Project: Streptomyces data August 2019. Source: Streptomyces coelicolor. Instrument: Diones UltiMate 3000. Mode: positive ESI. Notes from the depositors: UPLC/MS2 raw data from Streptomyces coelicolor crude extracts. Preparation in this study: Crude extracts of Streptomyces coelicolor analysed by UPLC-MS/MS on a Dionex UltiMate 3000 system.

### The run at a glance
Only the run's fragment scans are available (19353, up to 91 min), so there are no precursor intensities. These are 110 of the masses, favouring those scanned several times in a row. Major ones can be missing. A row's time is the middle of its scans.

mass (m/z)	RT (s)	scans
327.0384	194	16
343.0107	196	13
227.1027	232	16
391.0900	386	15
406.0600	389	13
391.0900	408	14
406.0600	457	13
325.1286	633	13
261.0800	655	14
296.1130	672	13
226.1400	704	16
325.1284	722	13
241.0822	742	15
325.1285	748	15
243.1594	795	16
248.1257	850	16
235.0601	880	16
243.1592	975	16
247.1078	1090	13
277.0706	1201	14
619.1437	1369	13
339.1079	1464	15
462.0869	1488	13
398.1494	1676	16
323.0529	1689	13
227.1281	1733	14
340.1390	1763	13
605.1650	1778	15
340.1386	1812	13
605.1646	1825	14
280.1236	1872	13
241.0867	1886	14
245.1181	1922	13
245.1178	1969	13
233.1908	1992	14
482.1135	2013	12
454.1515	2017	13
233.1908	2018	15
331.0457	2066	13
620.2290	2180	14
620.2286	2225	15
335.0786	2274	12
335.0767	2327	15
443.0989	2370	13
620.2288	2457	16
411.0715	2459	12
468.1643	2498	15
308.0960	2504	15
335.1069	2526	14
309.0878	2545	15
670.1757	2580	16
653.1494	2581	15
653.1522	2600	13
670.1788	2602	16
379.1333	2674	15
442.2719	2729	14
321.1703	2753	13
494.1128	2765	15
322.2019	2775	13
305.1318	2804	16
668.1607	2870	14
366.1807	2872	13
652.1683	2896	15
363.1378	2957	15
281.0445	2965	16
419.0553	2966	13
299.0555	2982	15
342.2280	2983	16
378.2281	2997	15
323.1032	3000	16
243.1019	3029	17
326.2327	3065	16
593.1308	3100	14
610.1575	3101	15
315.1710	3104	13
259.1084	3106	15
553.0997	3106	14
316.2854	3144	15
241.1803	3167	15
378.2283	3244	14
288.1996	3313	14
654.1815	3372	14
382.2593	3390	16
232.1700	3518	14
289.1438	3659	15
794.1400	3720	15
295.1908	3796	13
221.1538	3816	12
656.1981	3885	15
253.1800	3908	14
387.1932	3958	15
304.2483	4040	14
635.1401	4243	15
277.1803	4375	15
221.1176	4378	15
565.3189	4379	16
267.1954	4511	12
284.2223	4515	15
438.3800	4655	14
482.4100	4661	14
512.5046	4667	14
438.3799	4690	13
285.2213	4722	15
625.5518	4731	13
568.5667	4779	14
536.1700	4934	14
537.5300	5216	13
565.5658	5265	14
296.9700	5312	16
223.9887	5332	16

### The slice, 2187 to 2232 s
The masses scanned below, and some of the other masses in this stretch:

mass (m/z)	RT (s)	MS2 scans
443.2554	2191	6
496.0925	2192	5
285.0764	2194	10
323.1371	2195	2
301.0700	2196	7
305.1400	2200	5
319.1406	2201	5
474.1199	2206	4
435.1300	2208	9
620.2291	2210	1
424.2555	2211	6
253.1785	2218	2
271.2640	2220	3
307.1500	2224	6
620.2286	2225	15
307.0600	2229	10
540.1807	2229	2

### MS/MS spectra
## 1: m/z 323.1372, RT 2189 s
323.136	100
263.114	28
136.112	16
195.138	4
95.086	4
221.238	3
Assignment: Fragment formulas: 263.114 C15H16N2NaO+, 136.112 C9H14N+. Ion C17H20N2NaO3+, likely [M+Na]+ of C17H20N2O3; structure open. (p = 0.71)

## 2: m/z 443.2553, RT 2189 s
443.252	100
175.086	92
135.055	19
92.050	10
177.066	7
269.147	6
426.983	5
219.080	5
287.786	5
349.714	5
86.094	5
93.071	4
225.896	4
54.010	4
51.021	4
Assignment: Ion C25H35N2O5+, likely [M+H]+ of C25H34N2O5; structure open. (p = 0.80)

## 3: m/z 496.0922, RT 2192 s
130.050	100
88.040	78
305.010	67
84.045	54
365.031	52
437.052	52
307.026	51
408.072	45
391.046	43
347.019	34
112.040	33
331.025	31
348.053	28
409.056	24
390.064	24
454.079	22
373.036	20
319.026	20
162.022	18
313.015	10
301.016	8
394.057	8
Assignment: Neutral losses: C2H2O to 454.079. Ion formula probably C22H18N5O7S+. (p = 0.51)

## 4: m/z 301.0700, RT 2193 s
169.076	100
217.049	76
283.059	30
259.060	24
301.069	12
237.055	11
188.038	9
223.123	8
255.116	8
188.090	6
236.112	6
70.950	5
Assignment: Neutral losses: H2O to 283.059. Assigned product ions: 283.059 C16H11O5+, 259.060 C14H11O5+, 237.055 C15H9O3+, 217.049 C12H9O4+. Ion formula probably C16H13O6+. (p = 0.56)

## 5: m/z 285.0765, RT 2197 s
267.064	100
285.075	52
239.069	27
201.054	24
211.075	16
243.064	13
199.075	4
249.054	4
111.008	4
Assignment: Putatively 2-(4,5-dihydroxy-2-methylnaphthalen-1-yl)-6-hydroxypyran-4-one (C16H12O5, [M+H]+): Cc1cc(O)c2c(O)cccc2c1-c1cc(=O)cc(O)o1 The spectrum does not separate it from Dehydromutactin (Cc1cc(O)c2c(O)cccc2c1-c1cc(O)cc(=O)o1).

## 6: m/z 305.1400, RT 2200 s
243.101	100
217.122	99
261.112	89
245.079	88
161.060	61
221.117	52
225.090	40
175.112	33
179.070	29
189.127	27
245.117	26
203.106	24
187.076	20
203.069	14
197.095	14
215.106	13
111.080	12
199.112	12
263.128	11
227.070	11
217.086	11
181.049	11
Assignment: Probably not a sample metabolite as such: calcium adduct ion, CaC11H25N2O5+. (p = 0.53)

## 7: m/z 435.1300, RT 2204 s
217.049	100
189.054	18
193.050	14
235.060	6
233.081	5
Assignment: Candidate ion formulas, none certain: C22H19N4O6+ 0.25. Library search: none.

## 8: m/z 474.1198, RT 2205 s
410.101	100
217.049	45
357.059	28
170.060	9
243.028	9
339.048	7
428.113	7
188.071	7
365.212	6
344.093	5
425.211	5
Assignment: Neutral losses: CH2O2 + H2O to 410.101. Candidate ion formulas, none certain: C26H20NO8+ 0.47. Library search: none.

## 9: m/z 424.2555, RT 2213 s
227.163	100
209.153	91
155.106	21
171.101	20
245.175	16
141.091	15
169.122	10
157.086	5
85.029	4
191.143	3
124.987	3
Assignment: By mass alone: 141.091 C8H13O2+. Candidate ion formulas, none certain: C19H38NO9+ 0.46. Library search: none. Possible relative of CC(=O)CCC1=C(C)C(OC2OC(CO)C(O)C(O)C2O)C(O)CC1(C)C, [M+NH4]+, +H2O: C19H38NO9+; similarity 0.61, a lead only.

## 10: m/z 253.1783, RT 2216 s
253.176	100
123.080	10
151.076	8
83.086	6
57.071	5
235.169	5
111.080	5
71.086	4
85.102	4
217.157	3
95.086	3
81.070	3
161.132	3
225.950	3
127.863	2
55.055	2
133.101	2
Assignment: Neutral losses: 2 H2O to 217.157. By mass alone: 123.080 C8H11O+, 111.080 C7H11O+, 83.086 C6H11+, 71.086 C5H11+, 57.071 C4H9+. No confident formula. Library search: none.

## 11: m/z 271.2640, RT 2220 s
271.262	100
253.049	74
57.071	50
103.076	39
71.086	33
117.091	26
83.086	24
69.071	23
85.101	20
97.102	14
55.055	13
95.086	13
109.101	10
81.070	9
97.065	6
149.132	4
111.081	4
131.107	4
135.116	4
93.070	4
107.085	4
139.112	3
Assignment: Ion C17H35O2+, likely [M+H]+ of C17H34O2; structure open. (p = 0.95).
Candidates for C17H34O2 [M+H]+, with the chance of each: Methyl hexadecanoate, CCCCCCCCCCCCCCCC(=O)OC 37% | other 63%

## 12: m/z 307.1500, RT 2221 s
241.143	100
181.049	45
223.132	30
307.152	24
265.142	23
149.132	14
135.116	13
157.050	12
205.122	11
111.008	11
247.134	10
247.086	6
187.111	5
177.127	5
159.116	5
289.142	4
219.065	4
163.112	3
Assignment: By mass alone: 149.132 C11H17+, 135.116 C10H15+, 111.008 C5H3O3+. No confident formula. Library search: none.

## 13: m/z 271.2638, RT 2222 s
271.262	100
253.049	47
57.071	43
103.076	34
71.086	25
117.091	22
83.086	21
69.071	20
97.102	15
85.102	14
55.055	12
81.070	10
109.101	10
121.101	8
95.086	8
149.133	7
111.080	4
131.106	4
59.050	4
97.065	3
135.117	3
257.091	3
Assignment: Ion C17H35O2+, likely [M+H]+ of C17H34O2; structure open. (p = 0.97).
Candidates for C17H34O2 [M+H]+, with the chance of each: Methyl hexadecanoate, CCCCCCCCCCCCCCCC(=O)OC 37% | other 63%

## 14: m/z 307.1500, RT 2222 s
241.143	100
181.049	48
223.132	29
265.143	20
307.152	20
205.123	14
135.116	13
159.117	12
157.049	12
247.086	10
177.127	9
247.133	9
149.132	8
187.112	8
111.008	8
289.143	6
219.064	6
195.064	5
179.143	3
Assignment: By mass alone: 149.132 C11H17+, 135.116 C10H15+, 111.008 C5H3O3+. No confident formula. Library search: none.

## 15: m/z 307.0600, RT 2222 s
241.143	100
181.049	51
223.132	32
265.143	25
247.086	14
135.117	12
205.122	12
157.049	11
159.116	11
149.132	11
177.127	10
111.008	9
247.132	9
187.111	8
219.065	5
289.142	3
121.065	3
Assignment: By mass alone: 111.008 C5H3O3+. No confident formula. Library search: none.

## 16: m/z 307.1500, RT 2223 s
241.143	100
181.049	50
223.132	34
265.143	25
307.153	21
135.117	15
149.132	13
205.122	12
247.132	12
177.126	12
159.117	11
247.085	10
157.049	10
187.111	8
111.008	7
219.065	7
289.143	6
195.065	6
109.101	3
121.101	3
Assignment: By mass alone: 149.132 C11H17+, 135.117 C10H15+, 111.008 C5H3O3+. No confident formula. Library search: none.

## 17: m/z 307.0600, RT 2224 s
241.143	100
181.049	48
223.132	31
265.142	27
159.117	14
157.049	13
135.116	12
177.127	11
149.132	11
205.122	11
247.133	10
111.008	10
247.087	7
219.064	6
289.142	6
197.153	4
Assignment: By mass alone: 111.008 C5H3O3+. No confident formula. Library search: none.

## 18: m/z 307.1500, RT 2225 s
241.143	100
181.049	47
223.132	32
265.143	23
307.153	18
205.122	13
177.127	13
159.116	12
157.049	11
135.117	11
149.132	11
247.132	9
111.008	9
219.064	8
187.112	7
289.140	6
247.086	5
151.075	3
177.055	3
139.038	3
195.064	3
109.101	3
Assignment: By mass alone: 149.132 C11H17+, 135.117 C10H15+, 111.008 C5H3O3+. No confident formula. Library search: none.

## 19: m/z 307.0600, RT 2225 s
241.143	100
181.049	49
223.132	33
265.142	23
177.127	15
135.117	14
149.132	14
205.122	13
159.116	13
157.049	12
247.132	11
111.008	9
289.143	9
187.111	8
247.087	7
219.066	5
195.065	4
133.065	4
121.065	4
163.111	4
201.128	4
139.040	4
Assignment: By mass alone: 111.008 C5H3O3+. No confident formula. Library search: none.

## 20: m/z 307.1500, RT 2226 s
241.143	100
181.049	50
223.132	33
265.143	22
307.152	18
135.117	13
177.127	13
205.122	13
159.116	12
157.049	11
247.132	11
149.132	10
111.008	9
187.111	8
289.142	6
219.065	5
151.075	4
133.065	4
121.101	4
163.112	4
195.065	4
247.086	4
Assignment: By mass alone: 149.132 C11H17+, 135.117 C10H15+, 111.008 C5H3O3+. No confident formula. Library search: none.

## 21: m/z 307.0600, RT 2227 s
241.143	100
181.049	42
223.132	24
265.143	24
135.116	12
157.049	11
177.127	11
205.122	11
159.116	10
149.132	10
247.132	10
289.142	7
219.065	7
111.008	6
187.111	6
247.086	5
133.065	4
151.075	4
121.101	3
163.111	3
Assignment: By mass alone: 111.008 C5H3O3+. No confident formula. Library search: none.

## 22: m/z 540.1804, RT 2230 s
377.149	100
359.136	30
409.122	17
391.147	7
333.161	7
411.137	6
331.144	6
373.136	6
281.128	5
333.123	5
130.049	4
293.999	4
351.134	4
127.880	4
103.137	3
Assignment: Ion C27H30N3O7S+, likely [M+H]+ of C27H29N3O7S; structure open. (p = 0.91)

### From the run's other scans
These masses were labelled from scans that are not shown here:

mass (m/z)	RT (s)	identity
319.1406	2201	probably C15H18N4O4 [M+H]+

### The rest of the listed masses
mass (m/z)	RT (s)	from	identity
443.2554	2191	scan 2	probably C25H34N2O5 [M+H]+
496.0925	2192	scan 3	tentatively C22H18N5O7S+
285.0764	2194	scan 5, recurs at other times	putatively 2-(4,5-dihydroxy-2-methylnaphthalen-1-yl)-6-hydroxypyran-4-one or an isomer, C16H12O5 [M+H]+ (perhaps background, or a peak's tail)
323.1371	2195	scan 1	probably C17H20N2O3 [M+Na]+
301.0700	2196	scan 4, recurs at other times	tentatively C16H13O6+ (perhaps background, or a peak's tail)
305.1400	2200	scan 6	probably a calcium adduct ion
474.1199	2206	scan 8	not assigned
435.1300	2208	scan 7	not assigned
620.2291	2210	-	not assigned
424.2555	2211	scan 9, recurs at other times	not assigned (perhaps background, or a peak's tail)
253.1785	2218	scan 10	not assigned
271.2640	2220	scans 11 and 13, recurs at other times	probably C17H34O2 [M+H]+ (perhaps background, or a peak's tail)
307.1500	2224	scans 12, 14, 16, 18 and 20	not assigned
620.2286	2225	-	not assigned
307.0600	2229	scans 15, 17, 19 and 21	not assigned
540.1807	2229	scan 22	probably C27H29N3O7S [M+H]+